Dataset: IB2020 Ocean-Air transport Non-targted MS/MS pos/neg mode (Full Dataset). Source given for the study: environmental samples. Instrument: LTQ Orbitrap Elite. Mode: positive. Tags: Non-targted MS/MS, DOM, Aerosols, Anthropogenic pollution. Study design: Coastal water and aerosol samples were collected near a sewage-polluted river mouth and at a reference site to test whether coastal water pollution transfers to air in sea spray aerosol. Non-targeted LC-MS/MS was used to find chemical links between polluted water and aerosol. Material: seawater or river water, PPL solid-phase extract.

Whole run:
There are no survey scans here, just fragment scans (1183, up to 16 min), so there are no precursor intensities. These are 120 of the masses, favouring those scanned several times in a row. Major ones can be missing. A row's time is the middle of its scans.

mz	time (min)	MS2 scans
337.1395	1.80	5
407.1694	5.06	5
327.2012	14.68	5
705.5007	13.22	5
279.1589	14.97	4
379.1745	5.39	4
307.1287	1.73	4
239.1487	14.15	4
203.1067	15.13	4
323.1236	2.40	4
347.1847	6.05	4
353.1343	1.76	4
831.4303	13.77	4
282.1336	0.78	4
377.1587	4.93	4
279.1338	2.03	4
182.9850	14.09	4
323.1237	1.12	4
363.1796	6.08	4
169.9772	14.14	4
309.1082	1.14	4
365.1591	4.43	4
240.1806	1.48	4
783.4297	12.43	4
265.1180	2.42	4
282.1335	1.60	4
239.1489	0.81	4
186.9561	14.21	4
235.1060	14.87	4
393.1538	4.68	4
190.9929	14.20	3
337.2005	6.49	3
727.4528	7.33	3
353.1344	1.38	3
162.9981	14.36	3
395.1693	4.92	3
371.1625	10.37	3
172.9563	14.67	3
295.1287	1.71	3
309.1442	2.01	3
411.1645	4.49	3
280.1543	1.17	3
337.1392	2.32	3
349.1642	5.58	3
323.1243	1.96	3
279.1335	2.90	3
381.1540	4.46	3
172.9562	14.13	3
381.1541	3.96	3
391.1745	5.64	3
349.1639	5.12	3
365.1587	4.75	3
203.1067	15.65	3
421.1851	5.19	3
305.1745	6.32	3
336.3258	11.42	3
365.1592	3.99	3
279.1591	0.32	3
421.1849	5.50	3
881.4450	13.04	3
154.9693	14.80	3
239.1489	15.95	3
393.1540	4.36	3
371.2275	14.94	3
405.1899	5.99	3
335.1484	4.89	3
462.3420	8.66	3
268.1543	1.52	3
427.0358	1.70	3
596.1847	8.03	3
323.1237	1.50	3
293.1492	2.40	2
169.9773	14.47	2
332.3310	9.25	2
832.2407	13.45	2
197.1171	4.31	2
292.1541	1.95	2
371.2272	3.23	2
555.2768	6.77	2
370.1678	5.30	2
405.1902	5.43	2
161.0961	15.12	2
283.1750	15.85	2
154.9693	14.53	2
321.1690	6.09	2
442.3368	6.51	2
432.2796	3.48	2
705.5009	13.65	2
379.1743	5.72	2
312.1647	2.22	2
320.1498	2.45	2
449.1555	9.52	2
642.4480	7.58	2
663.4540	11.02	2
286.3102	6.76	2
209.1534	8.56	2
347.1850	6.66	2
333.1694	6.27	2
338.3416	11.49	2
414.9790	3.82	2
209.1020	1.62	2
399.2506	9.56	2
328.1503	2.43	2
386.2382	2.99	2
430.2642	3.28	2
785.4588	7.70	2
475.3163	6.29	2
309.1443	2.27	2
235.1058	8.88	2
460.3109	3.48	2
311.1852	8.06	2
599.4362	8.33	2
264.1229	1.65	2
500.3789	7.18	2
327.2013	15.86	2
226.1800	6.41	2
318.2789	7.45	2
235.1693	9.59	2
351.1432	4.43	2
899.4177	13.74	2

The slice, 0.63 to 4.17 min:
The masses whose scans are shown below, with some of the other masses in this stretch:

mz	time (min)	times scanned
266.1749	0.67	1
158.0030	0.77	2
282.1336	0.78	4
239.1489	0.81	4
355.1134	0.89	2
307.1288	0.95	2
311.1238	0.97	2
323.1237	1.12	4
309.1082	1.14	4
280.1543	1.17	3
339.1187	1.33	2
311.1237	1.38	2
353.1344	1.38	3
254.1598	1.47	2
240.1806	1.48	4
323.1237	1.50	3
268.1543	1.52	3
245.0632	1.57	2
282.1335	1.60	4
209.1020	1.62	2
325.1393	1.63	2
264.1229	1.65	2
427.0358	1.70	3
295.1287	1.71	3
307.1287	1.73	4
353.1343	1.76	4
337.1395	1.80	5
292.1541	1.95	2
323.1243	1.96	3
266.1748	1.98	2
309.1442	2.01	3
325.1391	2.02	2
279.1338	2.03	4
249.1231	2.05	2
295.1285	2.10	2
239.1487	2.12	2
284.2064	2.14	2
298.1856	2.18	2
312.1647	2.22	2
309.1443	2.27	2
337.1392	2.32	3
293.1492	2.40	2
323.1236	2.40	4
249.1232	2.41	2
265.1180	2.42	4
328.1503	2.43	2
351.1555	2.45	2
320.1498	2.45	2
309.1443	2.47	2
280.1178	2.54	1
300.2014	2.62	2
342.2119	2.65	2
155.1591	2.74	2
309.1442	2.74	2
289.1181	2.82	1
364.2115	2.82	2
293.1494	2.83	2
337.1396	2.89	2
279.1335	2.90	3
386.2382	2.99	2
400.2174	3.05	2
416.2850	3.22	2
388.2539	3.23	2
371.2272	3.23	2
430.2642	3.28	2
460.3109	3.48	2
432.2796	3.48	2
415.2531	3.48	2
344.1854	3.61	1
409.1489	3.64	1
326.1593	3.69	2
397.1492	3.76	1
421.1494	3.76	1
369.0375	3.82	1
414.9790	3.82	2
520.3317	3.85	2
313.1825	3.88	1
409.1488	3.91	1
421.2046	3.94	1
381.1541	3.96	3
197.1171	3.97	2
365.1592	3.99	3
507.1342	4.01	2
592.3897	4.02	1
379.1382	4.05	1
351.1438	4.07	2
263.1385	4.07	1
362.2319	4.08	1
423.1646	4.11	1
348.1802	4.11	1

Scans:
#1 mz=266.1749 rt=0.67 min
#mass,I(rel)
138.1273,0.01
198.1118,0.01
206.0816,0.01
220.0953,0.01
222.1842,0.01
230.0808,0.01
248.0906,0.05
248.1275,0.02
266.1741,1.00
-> Ion formula probably C15H24NO3+. A better scan would help confirm this.

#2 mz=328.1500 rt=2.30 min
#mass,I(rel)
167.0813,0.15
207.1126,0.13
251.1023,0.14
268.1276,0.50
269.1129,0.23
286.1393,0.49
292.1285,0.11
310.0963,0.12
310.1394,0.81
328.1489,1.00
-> Ion formula probably C14H22N3O6+.
Peak assignments:
  m/z 167.0813 C8H11N2O2+ (loss of C6H11NO4)
  m/z 207.1126 C11H15N2O2+ (loss of C3H7NO4)
  m/z 251.1023 C12H15N2O4+ (loss of C2H7NO2)
  m/z 268.1276 C12H18N3O4+ (loss of C2H4O2)
  m/z 269.1129 C12H17N2O5+ (loss of C2H5NO)
  m/z 286.1393 C12H20N3O5+ (loss of C2H2O)
  m/z 292.1285 C14H18N3O4+ (loss of 2 H2O)
  m/z 310.1394 C14H20N3O5+ (loss of H2O)
  m/z 328.1489 precursor

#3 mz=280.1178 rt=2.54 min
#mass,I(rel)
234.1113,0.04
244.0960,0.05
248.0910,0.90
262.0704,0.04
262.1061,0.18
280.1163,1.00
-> Ion formula C14H18NO5+; adduct and structure open.
Peak assignments:
  m/z 234.1113 C13H16NO3+ (loss of CH2O2)
  m/z 244.0960 C14H14NO3+ (loss of 2 H2O)
  m/z 248.0910 C13H14NO4+ (loss of CH4O)
  m/z 262.1061 C14H16NO4+ (loss of H2O)
  m/z 280.1163 precursor

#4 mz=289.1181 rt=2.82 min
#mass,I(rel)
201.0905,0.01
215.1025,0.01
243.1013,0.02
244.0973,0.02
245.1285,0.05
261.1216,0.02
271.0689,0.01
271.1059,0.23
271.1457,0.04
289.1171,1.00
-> Ion C15H17N2O4+, likely [M+H]+ of C15H16N2O4; structure open.
Peak assignments:
  m/z 201.0905 C13H13O2+ (loss of C2H4N2O2)
  m/z 261.1216 C14H17N2O3+ (loss of CO)
  m/z 271.1059 C15H15N2O3+ (loss of H2O)
  m/z 289.1171 precursor

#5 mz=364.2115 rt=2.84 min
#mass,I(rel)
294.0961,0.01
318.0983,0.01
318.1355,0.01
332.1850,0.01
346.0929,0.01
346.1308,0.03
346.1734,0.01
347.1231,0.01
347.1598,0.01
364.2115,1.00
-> Ion formula C20H30NO5+; adduct and structure open. A better scan would help confirm this.

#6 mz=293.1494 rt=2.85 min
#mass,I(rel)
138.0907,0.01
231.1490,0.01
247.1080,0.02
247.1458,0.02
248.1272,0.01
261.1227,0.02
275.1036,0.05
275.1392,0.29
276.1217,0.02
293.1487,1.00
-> Ion formula C15H21N2O4+; adduct and structure open.

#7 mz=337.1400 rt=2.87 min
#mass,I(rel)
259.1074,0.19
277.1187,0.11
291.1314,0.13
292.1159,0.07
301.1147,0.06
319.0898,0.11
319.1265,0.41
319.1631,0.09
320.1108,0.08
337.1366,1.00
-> Ion formula probably C16H21N2O6+.
Peak assignments:
  m/z 259.1074 C14H15N2O3+ (loss of C2H6O3)
  m/z 292.1159 C15H18NO5+ (loss of CH3NO)
  m/z 319.1265 C16H19N2O5+ (loss of H2O)
  m/z 320.1108 C16H18NO6+ (loss of NH3)
  m/z 337.1366 precursor

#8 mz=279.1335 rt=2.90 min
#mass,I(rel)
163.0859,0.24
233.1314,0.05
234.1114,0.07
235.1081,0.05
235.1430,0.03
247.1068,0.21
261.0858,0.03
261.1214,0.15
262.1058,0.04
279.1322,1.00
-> Ion formula probably C14H19N2O4+.
Peak assignments:
  m/z 163.0859 C9H11N2O+ (loss of C5H8O3)
  m/z 234.1114 C13H16NO3+ (loss of CH3NO)
  m/z 235.1430 C13H19N2O2+ (loss of CO2)
  m/z 247.1068 C13H15N2O3+ (loss of CH4O)
  m/z 261.1214 C14H17N2O3+ (loss of H2O)
  m/z 262.1058 C14H16NO4+ (loss of NH3)
  m/z 279.1322 precursor

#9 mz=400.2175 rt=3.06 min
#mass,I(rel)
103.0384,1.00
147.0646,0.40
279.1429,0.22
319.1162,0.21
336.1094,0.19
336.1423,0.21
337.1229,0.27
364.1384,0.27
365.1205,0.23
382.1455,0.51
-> Small ions: 147.0646 C6H11O4+, 103.0384 C4H7O3+. No formula scored well. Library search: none.

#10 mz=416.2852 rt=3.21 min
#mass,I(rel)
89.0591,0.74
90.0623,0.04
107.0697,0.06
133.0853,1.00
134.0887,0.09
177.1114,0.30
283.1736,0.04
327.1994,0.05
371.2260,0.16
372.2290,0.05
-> Ion C18H42NO9+, likely [M+NH4]+ of C18H38O9; structure open. Class: Organooxygen compounds.
Peak assignments:
  m/z 89.0591 C4H9O2+
  m/z 107.0697 C4H11O3+
  m/z 133.0853 C6H13O3+
  m/z 177.1114 C8H17O4+
  m/z 283.1736 C12H27O7+ (loss of C6H15NO2)
  m/z 327.1994 C14H31O8+ (loss of C4H11NO)
  m/z 371.2260 C16H35O9+ (loss of C2H7N)
Ranked candidates for C18H38O9 [M+NH4]+:
  41% 3,6,9,12,15,18,21,24-octaoxahexacosan-1-ol, CCOCCOCCOCCOCCOCCOCCOCCOCCO
  59% other

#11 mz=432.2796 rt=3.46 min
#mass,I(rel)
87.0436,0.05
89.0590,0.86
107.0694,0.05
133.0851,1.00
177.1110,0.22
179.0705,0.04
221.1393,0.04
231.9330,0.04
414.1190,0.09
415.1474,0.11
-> Likely Nonaethylene glycol, OCCOCCOCCOCCOCCOCCOCCOCCOCCO (C18H38O10, [M+NH4]+). Class: Organooxygen compounds.
Peak assignments:
  m/z 87.0436 C4H7O2+
  m/z 89.0590 C4H9O2+
  m/z 107.0694 C4H11O3+
  m/z 133.0851 C6H13O3+
  m/z 177.1110 C8H17O4+
Ranked candidates for C18H38O10 [M+NH4]+:
  83% Nonaethylene glycol, OCCOCCOCCOCCOCCOCCOCCOCCOCCO
  17% other

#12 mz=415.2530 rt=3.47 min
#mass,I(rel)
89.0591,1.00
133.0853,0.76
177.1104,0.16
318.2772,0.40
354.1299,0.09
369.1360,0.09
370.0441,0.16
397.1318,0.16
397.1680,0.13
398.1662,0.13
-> Elutes with scan 11, and together they fit one molecule, C18H38O10, as [M+NH4]+ there and [M+H]+ here. Tentatively Nonaethylene glycol, OCCOCCOCCOCCOCCOCCOCCOCCOCCO (C18H38O10, [M+H]+). Class: Organooxygen compounds.
Peak assignments:
  m/z 89.0591 C4H9O2+
  m/z 133.0853 C6H13O3+
  m/z 177.1104 C8H17O4+
Ranked candidates for C18H38O10 [M+H]+:
  56% Nonaethylene glycol, OCCOCCOCCOCCOCCOCCOCCOCCOCCO
  44% other

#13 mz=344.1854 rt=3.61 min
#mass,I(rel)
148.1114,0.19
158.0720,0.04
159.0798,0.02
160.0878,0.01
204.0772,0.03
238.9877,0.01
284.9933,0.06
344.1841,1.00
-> Formula only (level 4): ion C20H26NO4+; adduct uncertain.
Peak assignments:
  m/z 148.1114 C10H14N+ (loss of C10H12O4)
  m/z 158.0720 C11H10O+•
  m/z 159.0798 C11H11O+ (loss of C9H15NO3)
  m/z 204.0772 C12H12O3+•
  m/z 344.1841 precursor

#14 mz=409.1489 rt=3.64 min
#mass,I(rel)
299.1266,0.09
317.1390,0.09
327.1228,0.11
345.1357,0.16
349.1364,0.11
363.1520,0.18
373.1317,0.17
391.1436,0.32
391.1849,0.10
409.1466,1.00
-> Ion formula probably C20H25O9+. A better scan would help confirm this.

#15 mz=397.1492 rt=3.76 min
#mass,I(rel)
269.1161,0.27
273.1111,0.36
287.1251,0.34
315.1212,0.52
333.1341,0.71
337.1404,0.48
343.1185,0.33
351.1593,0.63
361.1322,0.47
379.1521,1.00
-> Ion formula probably C19H25O9+.

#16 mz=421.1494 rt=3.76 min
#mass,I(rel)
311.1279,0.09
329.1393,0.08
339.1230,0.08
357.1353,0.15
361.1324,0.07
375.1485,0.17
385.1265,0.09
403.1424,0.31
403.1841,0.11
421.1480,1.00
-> Ion formula C21H25O9+; adduct and structure open.

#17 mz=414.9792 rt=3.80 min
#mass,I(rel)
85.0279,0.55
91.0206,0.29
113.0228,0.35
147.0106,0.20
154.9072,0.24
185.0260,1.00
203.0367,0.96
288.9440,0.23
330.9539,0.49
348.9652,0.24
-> Small ions: 113.0228 C5H5O3+, 85.0279 C4H5O2+. No formula scored well. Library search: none.

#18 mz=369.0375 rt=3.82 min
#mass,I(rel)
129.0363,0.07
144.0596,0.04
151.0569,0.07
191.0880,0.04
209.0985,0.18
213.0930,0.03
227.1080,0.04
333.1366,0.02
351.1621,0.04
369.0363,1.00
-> Tentative formulas, best first: C16H18O4PS2+, score 0.71; C17H18ClO3S2+, score 0.08. The first would be C16H17O4PS2 as [M+H]+. Assuming C16H18O4PS2+: fragments: 191.0880 C12H15S+, 151.0569 C9H11S+, 129.0363 C6H9OS+. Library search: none.

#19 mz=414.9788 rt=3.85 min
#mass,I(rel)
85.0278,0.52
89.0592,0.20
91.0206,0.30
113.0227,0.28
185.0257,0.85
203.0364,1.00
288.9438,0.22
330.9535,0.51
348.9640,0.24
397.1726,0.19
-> Small ions: 113.0227 C5H5O3+, 89.0592 C4H9O2+, 85.0278 C4H5O2+. Often a marker: 89.0592 (polyethylene glycol unit); isomers are possible. No formula scored well. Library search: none.

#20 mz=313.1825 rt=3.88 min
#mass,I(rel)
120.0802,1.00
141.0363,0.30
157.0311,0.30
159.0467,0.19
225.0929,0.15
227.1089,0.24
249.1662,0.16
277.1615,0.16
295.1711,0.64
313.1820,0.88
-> Neutral losses: H2O to 295.1711, 2 H2O to 277.1615, CH2O2 + H2O to 249.1662. No formula scored well. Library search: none.

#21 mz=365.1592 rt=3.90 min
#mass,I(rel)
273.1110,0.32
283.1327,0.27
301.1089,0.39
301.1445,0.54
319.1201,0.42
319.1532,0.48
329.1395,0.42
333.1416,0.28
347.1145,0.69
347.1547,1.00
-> Ion C19H25O7+, likely [M+H]+ of C19H24O7; structure open.

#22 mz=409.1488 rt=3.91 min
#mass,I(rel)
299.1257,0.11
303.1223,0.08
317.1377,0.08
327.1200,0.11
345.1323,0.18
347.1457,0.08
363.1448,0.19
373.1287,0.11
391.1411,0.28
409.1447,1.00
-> Neutral losses: CH2O2 + H2O to 345.1323. No formula scored well. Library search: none.

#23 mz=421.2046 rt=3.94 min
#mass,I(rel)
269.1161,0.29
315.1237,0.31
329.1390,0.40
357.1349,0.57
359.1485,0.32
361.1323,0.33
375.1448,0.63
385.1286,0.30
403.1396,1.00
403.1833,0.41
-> Likely metal adduct ion.

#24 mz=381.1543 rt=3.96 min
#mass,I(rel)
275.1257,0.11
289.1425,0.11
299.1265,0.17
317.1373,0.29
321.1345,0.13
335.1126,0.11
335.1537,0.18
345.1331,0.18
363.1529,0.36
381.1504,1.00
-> Ion C19H25O8+, likely [M+H]+ of C19H24O8; structure open.
Peak assignments:
  m/z 275.1257 C16H19O4+ (loss of C3H6O4)
  m/z 289.1425 C17H21O4+ (loss of C2H4O4)
  m/z 299.1265 C18H19O4+
  m/z 317.1373 C18H21O5+ (loss of CH2O2 + H2O)
  m/z 381.1504 precursor

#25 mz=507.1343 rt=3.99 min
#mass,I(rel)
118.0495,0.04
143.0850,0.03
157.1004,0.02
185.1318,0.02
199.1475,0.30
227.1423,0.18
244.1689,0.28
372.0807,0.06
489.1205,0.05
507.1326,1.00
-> Small ions: 157.1004 C12H13+, 143.0850 C11H11+, 118.0495 C4H8NO3+. No formula scored well. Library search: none.

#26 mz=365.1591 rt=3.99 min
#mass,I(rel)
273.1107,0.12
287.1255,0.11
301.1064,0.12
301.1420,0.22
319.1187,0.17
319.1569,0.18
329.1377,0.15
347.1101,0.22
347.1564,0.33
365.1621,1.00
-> Neutral losses: 2 H2O to 329.1377, CH2O2 + H2O to 301.1420. No formula scored well. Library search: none.

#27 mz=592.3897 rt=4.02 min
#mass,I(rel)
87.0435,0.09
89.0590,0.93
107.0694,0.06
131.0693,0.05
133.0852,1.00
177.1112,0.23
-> Ion C26H58NO13+, likely [M+NH4]+ of C26H54O13; structure open. Class: Organooxygen compounds.
Peak assignments:
  m/z 87.0435 C4H7O2+
  m/z 89.0590 C4H9O2+
  m/z 107.0694 C4H11O3+
  m/z 131.0693 C6H11O3+
  m/z 133.0852 C6H13O3+
  m/z 177.1112 C8H17O4+
Ranked candidates for C26H54O13 [M+NH4]+:
  43% CCOCCOCCOCCOCCOCCOCCOCCOCCOCCOCCOCCOCCO
  5% OCCOCCOCCOCCOCCOCCCCOCCOCCOCCOCCOCCOCCO
  52% other

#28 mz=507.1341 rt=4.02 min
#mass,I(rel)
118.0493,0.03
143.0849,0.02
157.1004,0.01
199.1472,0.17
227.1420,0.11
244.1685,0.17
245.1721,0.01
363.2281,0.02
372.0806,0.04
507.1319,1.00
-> Small ions: 157.1004 C12H13+, 143.0849 C11H11+, 118.0493 C4H8NO3+. No formula scored well. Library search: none.

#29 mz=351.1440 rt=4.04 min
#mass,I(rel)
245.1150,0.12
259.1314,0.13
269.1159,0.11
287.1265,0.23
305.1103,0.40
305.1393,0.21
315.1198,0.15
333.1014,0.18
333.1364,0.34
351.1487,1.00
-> Neutral losses: CH2O2 + H2O to 287.1265. No formula scored well. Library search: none.

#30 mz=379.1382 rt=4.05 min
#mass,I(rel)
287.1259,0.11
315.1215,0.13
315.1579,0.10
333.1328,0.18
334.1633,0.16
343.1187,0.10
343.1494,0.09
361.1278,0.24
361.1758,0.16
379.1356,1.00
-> Ion formula probably C19H23O8+.
Peak assignments:
  m/z 287.1259 C17H19O4+ (loss of C2H4O4)
  m/z 315.1215 C18H19O5+ (loss of CH2O2 + H2O)
  m/z 333.1328 C18H21O6+ (loss of CH2O2)
  m/z 361.1278 C19H21O7+ (loss of H2O)
  m/z 379.1356 precursor

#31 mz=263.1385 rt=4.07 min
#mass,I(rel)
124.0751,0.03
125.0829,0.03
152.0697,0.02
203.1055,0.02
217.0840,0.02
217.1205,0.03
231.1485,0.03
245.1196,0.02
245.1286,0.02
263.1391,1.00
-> Ion formula probably C14H19N2O3+. This ion alone may not settle the call.

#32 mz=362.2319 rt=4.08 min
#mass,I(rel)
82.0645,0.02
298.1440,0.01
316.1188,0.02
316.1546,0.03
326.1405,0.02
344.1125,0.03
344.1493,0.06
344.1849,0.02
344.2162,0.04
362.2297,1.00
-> Ion formula C21H32NO4+; adduct and structure open. A better scan would help confirm this.

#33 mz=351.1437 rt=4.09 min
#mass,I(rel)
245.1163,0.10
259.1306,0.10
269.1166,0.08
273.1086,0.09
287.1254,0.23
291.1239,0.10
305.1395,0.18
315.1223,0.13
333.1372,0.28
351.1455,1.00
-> Neutral losses: 2 H2O to 315.1223. No formula scored well. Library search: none.

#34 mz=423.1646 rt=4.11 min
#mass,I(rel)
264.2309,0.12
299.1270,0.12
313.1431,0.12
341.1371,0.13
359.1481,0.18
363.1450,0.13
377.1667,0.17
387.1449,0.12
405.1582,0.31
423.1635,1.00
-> Ion C21H27O9+, likely [M+H]+ of C21H26O9; structure open.

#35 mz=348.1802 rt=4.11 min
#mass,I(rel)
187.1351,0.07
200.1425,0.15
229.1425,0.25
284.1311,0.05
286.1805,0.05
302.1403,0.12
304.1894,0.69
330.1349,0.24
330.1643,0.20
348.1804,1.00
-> Ion formula probably C19H26NO5+. A better scan would help confirm this.
Peak assignments:
  m/z 187.1351 C13H17N+•
  m/z 200.1425 C14H18N+ (loss of C5H8O5)
  m/z 229.1425 C12H21O4+ (loss of C7H5NO)
  m/z 304.1894 C18H26NO3+ (loss of CO2)
  m/z 348.1804 precursor

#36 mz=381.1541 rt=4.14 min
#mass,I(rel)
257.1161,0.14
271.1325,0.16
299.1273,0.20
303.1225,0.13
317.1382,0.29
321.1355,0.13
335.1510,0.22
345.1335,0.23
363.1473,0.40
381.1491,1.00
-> No formula scored well. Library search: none.

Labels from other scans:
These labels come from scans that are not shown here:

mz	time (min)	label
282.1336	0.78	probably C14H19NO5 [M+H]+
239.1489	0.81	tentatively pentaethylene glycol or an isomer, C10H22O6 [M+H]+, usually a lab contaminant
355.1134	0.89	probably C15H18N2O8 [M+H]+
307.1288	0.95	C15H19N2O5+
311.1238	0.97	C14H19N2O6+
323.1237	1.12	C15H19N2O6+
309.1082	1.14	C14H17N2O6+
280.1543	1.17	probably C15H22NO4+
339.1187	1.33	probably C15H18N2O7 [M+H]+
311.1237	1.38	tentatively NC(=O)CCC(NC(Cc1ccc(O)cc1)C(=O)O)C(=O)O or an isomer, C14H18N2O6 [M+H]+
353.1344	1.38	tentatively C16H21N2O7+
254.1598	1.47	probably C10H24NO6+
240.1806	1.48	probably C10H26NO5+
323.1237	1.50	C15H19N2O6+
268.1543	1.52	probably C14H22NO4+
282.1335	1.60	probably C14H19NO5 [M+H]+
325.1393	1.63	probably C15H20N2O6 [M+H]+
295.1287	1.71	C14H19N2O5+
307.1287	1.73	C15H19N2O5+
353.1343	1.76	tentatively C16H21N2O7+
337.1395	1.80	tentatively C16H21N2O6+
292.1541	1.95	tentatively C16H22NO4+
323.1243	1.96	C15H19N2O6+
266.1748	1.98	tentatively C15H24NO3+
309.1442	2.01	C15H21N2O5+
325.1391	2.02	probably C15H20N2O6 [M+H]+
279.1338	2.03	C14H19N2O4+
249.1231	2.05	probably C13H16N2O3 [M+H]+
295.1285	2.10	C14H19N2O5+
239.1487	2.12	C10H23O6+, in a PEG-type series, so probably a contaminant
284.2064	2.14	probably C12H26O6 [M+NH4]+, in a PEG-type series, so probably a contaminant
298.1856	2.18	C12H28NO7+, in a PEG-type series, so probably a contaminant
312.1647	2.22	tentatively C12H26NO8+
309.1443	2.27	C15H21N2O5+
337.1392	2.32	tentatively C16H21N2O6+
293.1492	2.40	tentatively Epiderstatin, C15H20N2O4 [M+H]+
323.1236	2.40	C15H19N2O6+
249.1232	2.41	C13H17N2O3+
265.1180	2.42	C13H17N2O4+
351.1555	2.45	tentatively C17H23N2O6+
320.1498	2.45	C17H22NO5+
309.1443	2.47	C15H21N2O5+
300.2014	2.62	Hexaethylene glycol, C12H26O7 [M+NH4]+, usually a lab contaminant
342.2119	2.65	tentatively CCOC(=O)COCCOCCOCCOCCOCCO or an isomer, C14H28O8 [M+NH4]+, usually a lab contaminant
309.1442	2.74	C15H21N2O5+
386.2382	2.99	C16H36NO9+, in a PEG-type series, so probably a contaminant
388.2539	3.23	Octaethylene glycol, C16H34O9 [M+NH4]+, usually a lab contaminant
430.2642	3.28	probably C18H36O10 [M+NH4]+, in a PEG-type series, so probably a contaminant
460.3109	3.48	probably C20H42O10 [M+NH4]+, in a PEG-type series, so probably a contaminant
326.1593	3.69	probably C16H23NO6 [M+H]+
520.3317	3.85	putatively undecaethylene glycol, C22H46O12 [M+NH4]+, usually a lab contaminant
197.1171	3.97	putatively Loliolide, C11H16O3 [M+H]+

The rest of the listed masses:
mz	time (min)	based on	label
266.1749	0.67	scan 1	tentatively C15H24NO3+
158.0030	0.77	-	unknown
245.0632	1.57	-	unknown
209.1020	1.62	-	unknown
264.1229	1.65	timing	probably [M+H-H2O]+ of the molecule that gives 282.1335 (C14H19NO5)
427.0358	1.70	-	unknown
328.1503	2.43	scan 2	tentatively C14H22N3O6+
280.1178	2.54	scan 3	C14H18NO5+
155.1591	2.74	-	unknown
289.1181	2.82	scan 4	probably C15H16N2O4 [M+H]+
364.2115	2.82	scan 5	probably C20H30NO5+
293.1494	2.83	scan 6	probably C15H21N2O4+
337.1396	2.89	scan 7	tentatively C16H21N2O6+
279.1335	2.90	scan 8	tentatively C14H19N2O4+
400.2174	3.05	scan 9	unknown
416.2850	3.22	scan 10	probably C18H38O9 [M+NH4]+, in a PEG-type series, so probably a contaminant
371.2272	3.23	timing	probably [M+H]+ of the molecule that gives 388.2539 (Octaethylene glycol), usually a lab contaminant
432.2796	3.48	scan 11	likely Nonaethylene glycol, C18H38O10 [M+NH4]+, usually a lab contaminant
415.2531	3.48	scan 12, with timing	probably [M+H]+ of the molecule that gives 432.2796 (likely Nonaethylene glycol), usually a lab contaminant
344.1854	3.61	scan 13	C20H26NO4+
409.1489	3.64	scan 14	tentatively C20H25O9+
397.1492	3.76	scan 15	tentatively C19H25O9+
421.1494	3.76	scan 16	probably C21H25O9+
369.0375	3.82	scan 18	unknown
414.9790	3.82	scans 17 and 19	unknown
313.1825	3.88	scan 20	unknown
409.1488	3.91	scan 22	unknown
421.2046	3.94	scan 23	probably a metal adduct ion
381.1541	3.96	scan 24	probably C19H24O8 [M+H]+
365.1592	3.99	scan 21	probably C19H24O7 [M+H]+
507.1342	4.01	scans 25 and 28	unknown
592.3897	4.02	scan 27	probably C26H54O13 [M+NH4]+, in a PEG-type series, so probably a contaminant
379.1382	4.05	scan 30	tentatively C19H23O8+
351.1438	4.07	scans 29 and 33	unknown
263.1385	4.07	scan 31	tentatively C14H19N2O3+
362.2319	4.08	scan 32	probably C21H32NO4+
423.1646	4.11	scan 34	probably C21H26O9 [M+H]+
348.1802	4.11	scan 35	tentatively C19H26NO5+

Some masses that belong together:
- At 1.60 min, 2 masses probably come from one molecule, C14H19NO5: 282.1335 [M+H]+ and 264.1229 [M+H-H2O]+.
- At 3.23 min, 2 masses probably come from one molecule, Octaethylene glycol (C16H34O9), usually a lab contaminant: 388.2539 [M+NH4]+ and 371.2272 [M+H]+.
- At 3.48 min, 2 masses probably come from one molecule, likely Nonaethylene glycol (C18H38O10), usually a lab contaminant: 432.2796 [M+NH4]+ and 415.2531 [M+H]+.